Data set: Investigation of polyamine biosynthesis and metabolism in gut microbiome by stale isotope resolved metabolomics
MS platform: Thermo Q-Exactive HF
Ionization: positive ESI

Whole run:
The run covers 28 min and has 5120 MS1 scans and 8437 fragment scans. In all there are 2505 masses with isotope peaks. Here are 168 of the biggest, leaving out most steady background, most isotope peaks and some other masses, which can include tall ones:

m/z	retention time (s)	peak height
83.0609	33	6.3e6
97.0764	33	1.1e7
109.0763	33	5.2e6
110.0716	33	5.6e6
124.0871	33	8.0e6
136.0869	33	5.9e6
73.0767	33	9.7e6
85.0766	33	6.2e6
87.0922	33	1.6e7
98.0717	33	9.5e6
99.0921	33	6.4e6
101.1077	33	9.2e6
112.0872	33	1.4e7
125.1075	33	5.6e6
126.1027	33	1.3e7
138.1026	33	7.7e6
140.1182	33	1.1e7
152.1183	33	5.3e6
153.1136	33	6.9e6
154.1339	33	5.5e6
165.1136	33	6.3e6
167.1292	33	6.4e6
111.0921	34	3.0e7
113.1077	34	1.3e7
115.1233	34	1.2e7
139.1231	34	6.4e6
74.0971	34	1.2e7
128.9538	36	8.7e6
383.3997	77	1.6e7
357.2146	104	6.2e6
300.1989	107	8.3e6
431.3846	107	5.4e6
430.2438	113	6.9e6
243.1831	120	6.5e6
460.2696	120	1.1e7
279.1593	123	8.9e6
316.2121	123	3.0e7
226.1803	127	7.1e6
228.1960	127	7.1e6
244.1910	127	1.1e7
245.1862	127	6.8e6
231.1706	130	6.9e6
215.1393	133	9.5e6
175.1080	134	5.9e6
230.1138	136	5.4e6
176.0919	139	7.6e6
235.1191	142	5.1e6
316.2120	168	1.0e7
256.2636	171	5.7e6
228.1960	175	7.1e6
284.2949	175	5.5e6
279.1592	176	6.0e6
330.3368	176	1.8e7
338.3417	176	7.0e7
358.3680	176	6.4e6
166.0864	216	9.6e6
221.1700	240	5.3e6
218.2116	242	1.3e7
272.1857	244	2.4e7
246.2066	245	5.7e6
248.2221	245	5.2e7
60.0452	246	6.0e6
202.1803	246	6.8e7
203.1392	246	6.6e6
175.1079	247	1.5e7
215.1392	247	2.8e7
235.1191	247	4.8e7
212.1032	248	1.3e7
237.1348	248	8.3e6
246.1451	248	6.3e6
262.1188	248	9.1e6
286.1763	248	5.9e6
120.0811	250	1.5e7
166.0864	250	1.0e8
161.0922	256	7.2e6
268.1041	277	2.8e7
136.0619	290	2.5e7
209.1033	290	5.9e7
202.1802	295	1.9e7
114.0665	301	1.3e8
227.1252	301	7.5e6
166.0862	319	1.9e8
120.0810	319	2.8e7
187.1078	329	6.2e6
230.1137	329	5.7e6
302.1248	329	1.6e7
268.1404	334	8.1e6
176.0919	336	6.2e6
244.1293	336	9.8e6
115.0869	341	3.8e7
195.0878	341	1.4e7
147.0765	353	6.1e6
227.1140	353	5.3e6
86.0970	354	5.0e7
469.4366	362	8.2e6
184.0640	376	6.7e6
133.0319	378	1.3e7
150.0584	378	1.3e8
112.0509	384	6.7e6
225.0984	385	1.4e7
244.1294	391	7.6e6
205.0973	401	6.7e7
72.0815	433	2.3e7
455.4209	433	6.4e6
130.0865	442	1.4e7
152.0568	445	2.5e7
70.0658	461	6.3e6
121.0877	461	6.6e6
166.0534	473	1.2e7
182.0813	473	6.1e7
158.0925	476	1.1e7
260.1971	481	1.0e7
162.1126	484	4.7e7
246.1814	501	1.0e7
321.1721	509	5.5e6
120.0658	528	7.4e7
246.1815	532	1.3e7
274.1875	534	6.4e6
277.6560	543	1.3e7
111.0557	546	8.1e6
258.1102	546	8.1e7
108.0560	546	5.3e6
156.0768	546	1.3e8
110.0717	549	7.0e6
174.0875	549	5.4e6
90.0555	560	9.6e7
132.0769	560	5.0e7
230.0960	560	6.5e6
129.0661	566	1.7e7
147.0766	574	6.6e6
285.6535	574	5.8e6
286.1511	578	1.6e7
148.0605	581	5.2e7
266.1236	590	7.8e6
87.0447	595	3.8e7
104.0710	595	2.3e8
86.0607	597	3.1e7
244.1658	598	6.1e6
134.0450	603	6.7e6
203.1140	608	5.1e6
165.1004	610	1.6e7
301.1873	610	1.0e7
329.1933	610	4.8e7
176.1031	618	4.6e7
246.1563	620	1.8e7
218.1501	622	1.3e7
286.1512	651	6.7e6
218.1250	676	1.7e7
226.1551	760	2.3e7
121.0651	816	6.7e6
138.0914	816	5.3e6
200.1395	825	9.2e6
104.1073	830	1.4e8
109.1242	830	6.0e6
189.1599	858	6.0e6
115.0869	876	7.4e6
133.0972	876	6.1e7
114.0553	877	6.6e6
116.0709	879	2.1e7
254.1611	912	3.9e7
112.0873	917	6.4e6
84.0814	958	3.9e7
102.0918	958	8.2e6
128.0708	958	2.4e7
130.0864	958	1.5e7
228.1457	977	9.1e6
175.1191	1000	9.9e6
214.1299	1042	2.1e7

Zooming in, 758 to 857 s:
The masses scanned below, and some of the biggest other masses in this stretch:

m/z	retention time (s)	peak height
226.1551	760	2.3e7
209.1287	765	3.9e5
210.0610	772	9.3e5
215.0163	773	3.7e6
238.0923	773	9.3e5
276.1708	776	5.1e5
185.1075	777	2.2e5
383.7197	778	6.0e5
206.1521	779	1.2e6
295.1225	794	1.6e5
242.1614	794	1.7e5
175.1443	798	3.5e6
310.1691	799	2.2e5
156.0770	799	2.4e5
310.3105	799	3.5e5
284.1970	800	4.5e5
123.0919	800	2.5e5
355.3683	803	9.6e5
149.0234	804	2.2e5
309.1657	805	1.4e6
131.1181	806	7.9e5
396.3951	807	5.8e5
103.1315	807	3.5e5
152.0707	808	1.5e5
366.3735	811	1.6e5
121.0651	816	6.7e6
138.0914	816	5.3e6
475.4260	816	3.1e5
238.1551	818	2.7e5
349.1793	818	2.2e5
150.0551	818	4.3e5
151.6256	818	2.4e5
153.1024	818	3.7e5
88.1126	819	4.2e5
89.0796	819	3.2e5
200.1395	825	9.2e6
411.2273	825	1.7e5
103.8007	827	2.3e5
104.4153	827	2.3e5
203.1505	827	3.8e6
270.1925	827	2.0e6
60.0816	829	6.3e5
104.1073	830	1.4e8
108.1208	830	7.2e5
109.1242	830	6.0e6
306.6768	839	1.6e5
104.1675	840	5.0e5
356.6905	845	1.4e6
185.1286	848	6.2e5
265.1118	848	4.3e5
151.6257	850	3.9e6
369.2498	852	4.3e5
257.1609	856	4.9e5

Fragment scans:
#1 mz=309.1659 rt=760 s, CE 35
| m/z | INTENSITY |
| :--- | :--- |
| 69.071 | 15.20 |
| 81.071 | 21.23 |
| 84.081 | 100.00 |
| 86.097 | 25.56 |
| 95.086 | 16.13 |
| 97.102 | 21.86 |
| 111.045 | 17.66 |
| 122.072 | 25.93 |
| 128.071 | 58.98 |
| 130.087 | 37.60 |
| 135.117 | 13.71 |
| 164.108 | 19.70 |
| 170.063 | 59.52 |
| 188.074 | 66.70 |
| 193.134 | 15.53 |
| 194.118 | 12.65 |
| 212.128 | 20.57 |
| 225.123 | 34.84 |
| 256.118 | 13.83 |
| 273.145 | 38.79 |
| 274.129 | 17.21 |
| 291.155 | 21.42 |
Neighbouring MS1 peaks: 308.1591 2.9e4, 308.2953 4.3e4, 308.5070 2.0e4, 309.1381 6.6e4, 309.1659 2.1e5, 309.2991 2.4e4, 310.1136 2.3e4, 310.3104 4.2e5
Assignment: Likely formula C12H24N2O7 ([M+H]+, ion C12H25N2O7+).
Possible structures for C12H24N2O7 [M+H]+ (probability): fructosyl-lysine, NC(CCCCNCC(=O)C(O)C(O)C(O)CO)C(=O)O, p=35%; NCCCCC(NCC(=O)C(O)C(O)C(O)CO)C(=O)O, p=6%; none of these, p=59%
Annotated peaks: 69.071 C5H9+; 81.071 C6H9+; 84.081 C5H10N+; 86.097 C5H12N+; 95.086 C7H11+; 97.102 C7H13+; 111.045 C6H7O2+; 128.071 C6H10NO2+; 130.087 C6H12NO2+; 135.117 C10H15+; 164.108 C10H14NO+; 193.134 C11H17N2O+; 194.118 C11H16NO2+; 212.128 C11H18NO3+; 225.123 C11H17N2O3+; 256.118 C12H18NO5+ loss of 2 H2O + NH3; 273.145 C12H21N2O5+ loss of 2 H2O; 274.129 C12H20NO6+ loss of H2O + NH3; 291.155 C12H23N2O6+ loss of H2O

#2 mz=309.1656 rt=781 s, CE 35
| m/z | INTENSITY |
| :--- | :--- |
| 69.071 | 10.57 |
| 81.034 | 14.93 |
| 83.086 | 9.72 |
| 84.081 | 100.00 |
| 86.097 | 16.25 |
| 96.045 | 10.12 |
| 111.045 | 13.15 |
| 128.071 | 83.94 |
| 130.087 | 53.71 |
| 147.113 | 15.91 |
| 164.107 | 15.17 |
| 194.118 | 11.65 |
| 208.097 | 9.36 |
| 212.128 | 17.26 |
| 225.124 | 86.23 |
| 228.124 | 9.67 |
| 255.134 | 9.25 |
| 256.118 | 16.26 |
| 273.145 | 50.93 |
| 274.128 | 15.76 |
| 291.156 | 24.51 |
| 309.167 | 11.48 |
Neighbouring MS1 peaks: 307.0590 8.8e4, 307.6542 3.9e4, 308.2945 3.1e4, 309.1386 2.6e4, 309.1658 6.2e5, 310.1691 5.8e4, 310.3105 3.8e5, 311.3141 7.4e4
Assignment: Formula C12H24N2O7, ion [M+H]+. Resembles fructosyl-lysine (NC(CCCCNCC(=O)C(O)C(O)C(O)CO)C(=O)O) but not peak for peak; possibly an isomer.
Annotated peaks: 81.034 C5H5O+; 84.081 C5H10N+; 86.097 C5H12N+; 96.045 C5H6NO+; 111.045 C6H7O2+; 128.071 C6H10NO2+; 130.087 C6H12NO2+; 147.113 C6H15N2O2+; 164.107 C10H14NO+; 194.118 C11H16NO2+; 212.128 C11H18NO3+; 225.124 C11H17N2O3+; 255.134 C12H19N2O4+ loss of 3 H2O; 256.118 C12H18NO5+ loss of 2 H2O + NH3; 273.145 C12H21N2O5+ loss of 2 H2O; 291.156 C12H23N2O6+ loss of H2O; 309.167 C12H25N2O7+ precursor

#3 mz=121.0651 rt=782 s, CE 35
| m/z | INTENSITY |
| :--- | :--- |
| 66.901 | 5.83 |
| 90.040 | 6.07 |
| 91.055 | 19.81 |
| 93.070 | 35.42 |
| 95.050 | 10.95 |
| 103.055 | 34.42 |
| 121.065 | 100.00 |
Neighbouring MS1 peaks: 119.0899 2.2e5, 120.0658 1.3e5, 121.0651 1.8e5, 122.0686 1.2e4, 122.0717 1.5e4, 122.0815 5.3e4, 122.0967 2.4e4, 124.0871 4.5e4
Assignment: Composition C8H9O+; not identified further.
Annotated peaks: 91.055 C7H7+ loss of CH2O; 93.070 C7H9+ loss of CO; 95.050 C6H7O+ loss of C2H2; 103.055 C8H7+ loss of H2O; 121.065 C8H9O+ precursor

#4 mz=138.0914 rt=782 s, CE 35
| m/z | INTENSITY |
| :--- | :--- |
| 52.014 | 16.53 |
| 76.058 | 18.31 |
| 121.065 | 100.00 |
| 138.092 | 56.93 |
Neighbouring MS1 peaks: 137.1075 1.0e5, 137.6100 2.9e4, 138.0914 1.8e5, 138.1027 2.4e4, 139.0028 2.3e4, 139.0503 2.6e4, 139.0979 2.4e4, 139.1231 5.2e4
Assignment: Composition C8H12NO+; not identified further.
Annotated peaks: 121.065 C8H9O+ loss of NH3; 138.092 C8H12NO+ precursor

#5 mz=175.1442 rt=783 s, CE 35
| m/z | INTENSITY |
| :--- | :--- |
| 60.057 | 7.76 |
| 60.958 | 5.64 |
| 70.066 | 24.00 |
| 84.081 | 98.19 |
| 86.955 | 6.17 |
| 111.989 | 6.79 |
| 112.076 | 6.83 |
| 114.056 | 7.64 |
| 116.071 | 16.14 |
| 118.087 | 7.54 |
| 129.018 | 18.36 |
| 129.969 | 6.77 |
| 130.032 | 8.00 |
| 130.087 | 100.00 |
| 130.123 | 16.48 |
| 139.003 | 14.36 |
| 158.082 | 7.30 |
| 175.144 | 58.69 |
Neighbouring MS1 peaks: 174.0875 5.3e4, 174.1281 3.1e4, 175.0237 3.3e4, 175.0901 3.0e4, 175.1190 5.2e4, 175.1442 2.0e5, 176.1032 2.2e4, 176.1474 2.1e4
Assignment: Likely formula C8H18N2O2 ([M+H]+, ion C8H19N2O2+). Likely class: Carboxylic acids and derivatives.
Possible structures for C8H18N2O2 [M+H]+ (probability): N6,N6-Dimethyllysine, CN(C)CCCCC(N)C(=O)O, p=36%; 2-amino-6-(ethylamino)hexanoic acid, CCNCCCCC(N)C(=O)O, p=5%; none of these, p=59%
Annotated peaks: 70.066 C4H8N+; 84.081 C5H10N+ loss of C3H9NO2; 112.076 C6H10NO+; 116.071 C5H10NO2+ loss of C3H9N; 118.087 C5H12NO2+ loss of C3H7N; 130.087 C6H12NO2+ loss of C2H7N; 130.123 C7H16NO+ loss of CH3NO; 175.144 C8H19N2O2+ precursor

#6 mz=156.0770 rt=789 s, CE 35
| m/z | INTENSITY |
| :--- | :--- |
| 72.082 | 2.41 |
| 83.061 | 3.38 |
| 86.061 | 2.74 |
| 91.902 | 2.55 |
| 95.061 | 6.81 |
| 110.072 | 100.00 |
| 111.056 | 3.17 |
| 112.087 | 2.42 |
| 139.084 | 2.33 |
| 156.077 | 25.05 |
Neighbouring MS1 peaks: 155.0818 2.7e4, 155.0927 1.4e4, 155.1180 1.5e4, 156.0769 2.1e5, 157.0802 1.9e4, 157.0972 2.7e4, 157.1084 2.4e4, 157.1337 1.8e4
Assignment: Likely histidine, NC(Cc1c[nH]cn1)C(=O)O or a close isomer (C6H9N3O2, [M+H]+). Likely class: Carboxylic acids and derivatives.
Possible structures for C6H9N3O2 [M+H]+ (probability): histidine, NC(Cc1c[nH]cn1)C(=O)O, p=44%; none of these, p=56%
Annotated peaks: 95.061 C5H7N2+ loss of CH3NO2; 110.072 C5H8N3+ loss of CH2O2; 156.077 C6H10N3O2+ precursor

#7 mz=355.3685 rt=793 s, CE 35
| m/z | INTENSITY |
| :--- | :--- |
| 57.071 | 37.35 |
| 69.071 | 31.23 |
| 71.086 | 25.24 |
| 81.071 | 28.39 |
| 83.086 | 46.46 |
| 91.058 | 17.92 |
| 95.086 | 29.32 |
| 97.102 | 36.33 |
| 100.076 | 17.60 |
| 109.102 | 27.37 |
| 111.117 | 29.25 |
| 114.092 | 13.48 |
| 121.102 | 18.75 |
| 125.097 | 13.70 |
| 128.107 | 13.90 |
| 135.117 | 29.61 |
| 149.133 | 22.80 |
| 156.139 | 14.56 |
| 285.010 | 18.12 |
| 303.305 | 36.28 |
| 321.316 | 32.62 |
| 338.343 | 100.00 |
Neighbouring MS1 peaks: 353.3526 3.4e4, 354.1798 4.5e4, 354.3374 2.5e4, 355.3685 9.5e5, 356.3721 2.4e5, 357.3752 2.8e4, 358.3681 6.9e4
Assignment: Tentatively the lipid FA 22:1 amide (C22H43NO, [M+NH4]+).
Annotated peaks: 57.071 C4H9+; 69.071 C5H9+; 71.086 C5H11+; 81.071 C6H9+; 83.086 C6H11+; 95.086 C7H11+; 97.102 C7H13+; 100.076 C5H10NO+; 109.102 C8H13+; 111.117 C8H15+; 114.092 C6H12NO+; 121.102 C9H13+; 125.097 C8H13O+; 128.107 C7H14NO+; 135.117 C10H15+; 149.133 C11H17+; 156.139 C9H18NO+; 338.343 C22H44NO+ loss of NH3

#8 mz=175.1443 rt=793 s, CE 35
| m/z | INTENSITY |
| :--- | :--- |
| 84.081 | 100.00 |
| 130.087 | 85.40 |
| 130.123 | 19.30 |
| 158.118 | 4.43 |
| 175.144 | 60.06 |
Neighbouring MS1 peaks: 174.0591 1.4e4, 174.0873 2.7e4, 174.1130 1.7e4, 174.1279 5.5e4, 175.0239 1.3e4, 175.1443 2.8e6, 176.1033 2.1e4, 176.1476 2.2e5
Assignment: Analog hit: N-Methyllysine | CNCCCCC(N)C(=O)O | [M+H]+ | delta +14.0157 | +CH2. Ion C8H19N2O2+, neutral C8H18N2O2. Likely change: one more CH2 (methylated form or homolog).
Annotated peaks: 84.081 C5H10N+ loss of C3H9NO2; 130.087 C6H12NO2+ loss of C2H7N; 130.123 C7H16NO+ loss of CH3NO; 158.118 C8H16NO2+ loss of NH3; 175.144 C8H19N2O2+ precursor

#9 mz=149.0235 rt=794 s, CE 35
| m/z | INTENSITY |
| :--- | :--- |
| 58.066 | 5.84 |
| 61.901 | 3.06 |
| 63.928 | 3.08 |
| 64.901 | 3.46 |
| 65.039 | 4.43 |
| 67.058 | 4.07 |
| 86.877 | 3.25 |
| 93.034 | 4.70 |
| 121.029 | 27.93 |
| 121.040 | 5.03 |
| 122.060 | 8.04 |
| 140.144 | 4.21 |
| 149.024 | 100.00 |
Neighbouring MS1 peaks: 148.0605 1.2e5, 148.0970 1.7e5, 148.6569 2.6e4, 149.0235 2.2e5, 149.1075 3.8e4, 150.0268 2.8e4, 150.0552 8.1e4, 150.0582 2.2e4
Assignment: Composition C8H5O3+; not identified further.

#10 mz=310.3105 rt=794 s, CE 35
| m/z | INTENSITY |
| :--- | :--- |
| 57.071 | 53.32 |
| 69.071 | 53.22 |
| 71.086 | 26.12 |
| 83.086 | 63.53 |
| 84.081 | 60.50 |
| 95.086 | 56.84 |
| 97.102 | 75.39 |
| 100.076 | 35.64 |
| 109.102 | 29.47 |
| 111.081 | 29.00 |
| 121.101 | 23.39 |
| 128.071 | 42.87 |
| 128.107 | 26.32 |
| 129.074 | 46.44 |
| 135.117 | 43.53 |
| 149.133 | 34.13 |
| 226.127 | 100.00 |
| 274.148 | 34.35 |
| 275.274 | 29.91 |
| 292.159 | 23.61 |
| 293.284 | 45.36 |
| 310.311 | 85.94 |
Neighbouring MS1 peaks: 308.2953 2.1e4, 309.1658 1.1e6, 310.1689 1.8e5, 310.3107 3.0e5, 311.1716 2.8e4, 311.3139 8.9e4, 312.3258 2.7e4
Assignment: Composition C20H40NO+; not identified further.
Annotated peaks: 57.071 C4H9+; 69.071 C5H9+; 71.086 C5H11+; 83.086 C6H11+; 84.081 C5H10N+; 95.086 C7H11+; 97.102 C7H13+; 100.076 C5H10NO+; 109.102 C8H13+; 111.081 C7H11O+; 121.101 C9H13+; 128.107 C7H14NO+; 135.117 C10H15+; 149.133 C11H17+; 275.274 C20H35+ loss of H2O + NH3; 310.311 C20H40NO+ precursor

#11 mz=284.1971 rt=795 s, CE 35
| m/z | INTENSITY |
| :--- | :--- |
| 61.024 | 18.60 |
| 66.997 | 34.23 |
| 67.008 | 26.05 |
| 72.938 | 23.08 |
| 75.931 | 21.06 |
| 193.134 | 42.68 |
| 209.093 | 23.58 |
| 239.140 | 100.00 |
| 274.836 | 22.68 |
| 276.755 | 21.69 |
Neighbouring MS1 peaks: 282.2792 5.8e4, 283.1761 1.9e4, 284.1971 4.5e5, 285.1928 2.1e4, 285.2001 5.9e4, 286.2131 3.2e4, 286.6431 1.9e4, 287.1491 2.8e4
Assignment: Ion formula probably C14H26N3O3+. This scan alone may not settle the call.

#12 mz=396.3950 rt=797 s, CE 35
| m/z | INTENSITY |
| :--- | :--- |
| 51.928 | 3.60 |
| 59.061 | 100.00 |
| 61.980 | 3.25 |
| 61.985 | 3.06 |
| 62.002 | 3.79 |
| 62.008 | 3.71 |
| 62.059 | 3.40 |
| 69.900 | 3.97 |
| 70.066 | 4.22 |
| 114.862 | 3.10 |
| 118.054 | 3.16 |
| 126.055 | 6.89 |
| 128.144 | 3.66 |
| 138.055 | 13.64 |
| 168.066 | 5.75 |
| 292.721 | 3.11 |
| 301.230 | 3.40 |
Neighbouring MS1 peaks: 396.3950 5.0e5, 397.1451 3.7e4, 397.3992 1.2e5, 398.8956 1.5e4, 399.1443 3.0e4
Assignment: Ion formula probably C24H50N3O+. This ion alone may not settle the call.
Annotated peaks: 59.061 C2H7N2+; 70.066 C4H8N+

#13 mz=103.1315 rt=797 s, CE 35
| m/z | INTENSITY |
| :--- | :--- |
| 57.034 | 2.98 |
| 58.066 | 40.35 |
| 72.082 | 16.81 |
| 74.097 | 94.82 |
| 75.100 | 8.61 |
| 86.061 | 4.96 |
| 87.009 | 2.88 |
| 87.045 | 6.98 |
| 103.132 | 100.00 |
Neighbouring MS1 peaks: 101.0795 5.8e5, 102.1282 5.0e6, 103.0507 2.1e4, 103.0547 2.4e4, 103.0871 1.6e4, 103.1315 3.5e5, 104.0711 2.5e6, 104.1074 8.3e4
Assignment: [M+H]+ of C6H15N; best candidate, uncertain: Triethylamine, CCN(CC)CC. Likely class: Organonitrogen compounds. What was isolated is the M+1 isotope of that ion.

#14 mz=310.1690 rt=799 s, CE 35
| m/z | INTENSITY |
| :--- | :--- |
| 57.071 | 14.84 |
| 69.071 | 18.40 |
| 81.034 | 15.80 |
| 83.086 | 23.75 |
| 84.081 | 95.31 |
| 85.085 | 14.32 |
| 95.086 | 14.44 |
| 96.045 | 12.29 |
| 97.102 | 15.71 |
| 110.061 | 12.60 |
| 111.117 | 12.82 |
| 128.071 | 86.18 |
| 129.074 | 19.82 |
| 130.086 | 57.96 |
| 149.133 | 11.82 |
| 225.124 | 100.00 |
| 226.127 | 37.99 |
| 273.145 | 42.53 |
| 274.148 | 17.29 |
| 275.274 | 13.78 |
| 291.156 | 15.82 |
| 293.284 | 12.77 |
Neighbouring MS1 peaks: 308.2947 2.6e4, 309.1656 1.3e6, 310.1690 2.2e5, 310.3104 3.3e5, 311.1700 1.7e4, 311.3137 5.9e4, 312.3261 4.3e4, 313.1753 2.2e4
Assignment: Likely fructosyl-lysine, NC(CCCCNCC(=O)C(O)C(O)C(O)CO)C(=O)O (C12H24N2O7, [M+H]+). What was isolated is the M+1 isotope of that ion. The spectrum may be mixed.

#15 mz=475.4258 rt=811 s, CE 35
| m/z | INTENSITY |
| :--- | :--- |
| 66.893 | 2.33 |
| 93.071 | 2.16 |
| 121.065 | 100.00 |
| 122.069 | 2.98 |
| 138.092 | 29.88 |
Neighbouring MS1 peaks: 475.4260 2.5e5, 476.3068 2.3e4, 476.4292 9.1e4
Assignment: Likely formula C30H51NO2 ([M+NH4]+, ion C30H55N2O2+).
Annotated peaks: 121.065 C8H9O+; 138.092 C8H12NO+

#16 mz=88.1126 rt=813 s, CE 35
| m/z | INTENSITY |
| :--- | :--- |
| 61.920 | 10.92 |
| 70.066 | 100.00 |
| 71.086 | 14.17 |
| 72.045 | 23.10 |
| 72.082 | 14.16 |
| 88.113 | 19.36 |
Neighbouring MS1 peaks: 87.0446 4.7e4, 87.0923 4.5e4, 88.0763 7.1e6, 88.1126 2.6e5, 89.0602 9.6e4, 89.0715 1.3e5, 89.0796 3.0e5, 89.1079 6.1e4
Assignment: Ion formula probably C5H14N+. The spectrum may be mixed.

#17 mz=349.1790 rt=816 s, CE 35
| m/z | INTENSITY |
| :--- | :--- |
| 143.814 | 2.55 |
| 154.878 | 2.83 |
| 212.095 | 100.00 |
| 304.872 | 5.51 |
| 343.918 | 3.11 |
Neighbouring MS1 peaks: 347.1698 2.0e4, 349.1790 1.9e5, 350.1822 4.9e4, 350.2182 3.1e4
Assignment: Candidate ion formulas, none certain: C15H29N2O5S+ 0.27. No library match.

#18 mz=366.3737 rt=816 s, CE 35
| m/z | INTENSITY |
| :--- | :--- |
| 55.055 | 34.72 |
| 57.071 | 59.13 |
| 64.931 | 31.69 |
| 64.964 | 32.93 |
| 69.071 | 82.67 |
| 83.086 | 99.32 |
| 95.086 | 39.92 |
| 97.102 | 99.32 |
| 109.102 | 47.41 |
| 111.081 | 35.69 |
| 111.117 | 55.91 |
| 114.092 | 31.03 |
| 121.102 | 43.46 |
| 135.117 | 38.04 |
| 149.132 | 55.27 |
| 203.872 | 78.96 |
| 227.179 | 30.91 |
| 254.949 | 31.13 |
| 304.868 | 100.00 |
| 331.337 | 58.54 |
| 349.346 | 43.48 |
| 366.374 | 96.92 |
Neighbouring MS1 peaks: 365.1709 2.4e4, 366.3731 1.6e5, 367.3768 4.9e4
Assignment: Ion formula probably C24H48NO+.
Annotated peaks: 55.055 C4H7+; 57.071 C4H9+; 69.071 C5H9+; 83.086 C6H11+; 95.086 C7H11+; 97.102 C7H13+; 109.102 C8H13+; 111.081 C7H11O+; 111.117 C8H15+; 114.092 C6H12NO+; 121.102 C9H13+; 135.117 C10H15+; 149.132 C11H17+; 331.337 C24H43+ loss of H2O + NH3; 366.374 C24H48NO+ precursor

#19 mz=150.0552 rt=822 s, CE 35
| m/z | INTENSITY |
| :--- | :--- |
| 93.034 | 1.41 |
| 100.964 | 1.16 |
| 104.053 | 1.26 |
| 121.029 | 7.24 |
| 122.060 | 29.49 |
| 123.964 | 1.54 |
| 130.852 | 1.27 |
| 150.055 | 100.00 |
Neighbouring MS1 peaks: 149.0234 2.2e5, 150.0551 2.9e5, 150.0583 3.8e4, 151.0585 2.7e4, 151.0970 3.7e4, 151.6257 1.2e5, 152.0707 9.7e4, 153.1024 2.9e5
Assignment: Composition C8H8NO2+; not identified further.
Annotated peaks: 93.034 C6H5O+ loss of C2H3NO; 121.029 C7H5O2+ loss of CH3N; 122.060 C7H8NO+ loss of CO; 150.055 C8H8NO2+ precursor

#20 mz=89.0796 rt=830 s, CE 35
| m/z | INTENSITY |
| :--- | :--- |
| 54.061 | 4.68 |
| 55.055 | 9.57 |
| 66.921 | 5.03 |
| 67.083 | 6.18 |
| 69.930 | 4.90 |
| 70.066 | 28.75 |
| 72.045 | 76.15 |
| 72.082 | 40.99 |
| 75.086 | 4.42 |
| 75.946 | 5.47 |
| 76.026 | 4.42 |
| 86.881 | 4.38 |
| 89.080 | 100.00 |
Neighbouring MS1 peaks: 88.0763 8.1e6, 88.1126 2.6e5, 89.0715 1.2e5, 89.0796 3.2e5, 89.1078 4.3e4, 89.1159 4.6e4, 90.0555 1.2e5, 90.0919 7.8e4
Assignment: No formula scored well. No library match.

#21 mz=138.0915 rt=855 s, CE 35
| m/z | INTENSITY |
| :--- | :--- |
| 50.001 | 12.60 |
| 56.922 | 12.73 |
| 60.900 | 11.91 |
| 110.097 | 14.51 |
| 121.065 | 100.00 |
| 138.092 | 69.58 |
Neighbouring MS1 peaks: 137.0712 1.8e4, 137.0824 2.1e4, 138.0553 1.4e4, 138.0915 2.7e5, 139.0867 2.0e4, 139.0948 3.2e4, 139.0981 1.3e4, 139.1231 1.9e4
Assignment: Likely formula C8H11NO ([M+H]+, ion C8H12NO+).
Possible structures for C8H11NO [M+H]+ (probability): Tyramine, NCCc1ccc(O)cc1, p=37%; 2-(6-aminocyclohexa-2,4-dien-1-ylidene)ethanol, NC1C=CC=CC1=CCO, p=4%; m-Tyramine, NCCc1cccc(O)c1, p=4%; none of these, p=55%
Annotated peaks: 110.097 C7H12N+ loss of CO; 121.065 C8H9O+ loss of NH3; 138.092 C8H12NO+ precursor

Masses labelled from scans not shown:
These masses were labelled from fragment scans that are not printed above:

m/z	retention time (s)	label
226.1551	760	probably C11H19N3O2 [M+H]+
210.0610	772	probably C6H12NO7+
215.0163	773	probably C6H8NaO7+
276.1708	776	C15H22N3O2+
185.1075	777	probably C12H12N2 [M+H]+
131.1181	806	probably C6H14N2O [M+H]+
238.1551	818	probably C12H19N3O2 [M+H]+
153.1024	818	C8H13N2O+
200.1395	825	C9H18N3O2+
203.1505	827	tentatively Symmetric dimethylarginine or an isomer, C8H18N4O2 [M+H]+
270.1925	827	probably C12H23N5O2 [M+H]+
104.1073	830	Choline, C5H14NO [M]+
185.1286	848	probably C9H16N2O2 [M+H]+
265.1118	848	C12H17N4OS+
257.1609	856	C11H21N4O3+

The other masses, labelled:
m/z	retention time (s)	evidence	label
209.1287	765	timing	probably [M+H-NH3]+ of the molecule that gives 226.1551 (C11H19N3O2)
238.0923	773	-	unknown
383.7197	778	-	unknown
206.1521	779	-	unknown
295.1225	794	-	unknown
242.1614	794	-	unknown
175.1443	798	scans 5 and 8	probably C8H18N2O2 [M+H]+
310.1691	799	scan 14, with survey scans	probably an isotope peak of 309.1657
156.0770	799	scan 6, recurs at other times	likely histidine or an isomer, C6H9N3O2 [M+H]+ (perhaps background, or a peak's tail)
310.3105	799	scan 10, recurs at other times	C20H40NO+ (perhaps background, or a peak's tail)
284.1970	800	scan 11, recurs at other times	tentatively C14H26N3O3+ (perhaps background, or a peak's tail)
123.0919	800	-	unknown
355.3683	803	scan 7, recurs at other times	tentatively FA 22:1 amide, C22H43NO [M+NH4]+, usually a lab contaminant (perhaps background, or a peak's tail)
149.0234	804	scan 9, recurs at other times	probably C8H5O3+ (perhaps background, or a peak's tail)
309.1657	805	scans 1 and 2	tentatively fructosyl-lysine or an isomer, C12H24N2O7 [M+H]+
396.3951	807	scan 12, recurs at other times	tentatively C24H50N3O+ (perhaps background, or a peak's tail)
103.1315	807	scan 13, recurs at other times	perhaps an isotope peak of C6H16N+ (perhaps background, or a peak's tail)
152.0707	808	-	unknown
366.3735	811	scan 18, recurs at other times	tentatively C24H48NO+ (perhaps background, or a peak's tail)
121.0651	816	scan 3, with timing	probably [M+H-NH3]+ of the molecule that gives 138.0914 (C8H11NO)
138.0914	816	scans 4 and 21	probably C8H11NO [M+H]+
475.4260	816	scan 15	probably C30H51NO2 [M+NH4]+
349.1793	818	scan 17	unknown
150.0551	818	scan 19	C8H8NO2+
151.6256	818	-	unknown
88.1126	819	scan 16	tentatively C5H14N+ (the spectrum may be mixed)
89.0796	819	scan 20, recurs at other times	unknown (perhaps background, or a peak's tail)
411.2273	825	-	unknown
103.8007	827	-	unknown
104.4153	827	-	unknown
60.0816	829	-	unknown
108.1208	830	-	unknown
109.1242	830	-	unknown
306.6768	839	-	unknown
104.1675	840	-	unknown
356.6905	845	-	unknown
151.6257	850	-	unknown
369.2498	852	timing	probably [2M+H]+ of the molecule that gives 185.1286 (C9H16N2O2)

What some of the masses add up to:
- At 760 s, 2 masses probably come from one molecule, C11H19N3O2: 226.1551 [M+H]+ and 209.1287 [M+H-NH3]+.
- At 816 s, 2 masses probably come from one molecule, C8H11NO: 138.0914 [M+H]+ and 121.0651 [M+H-NH3]+.
- At 848 s, 2 masses probably come from one molecule, C9H16N2O2: 185.1286 [M+H]+ and 369.2498 [2M+H]+.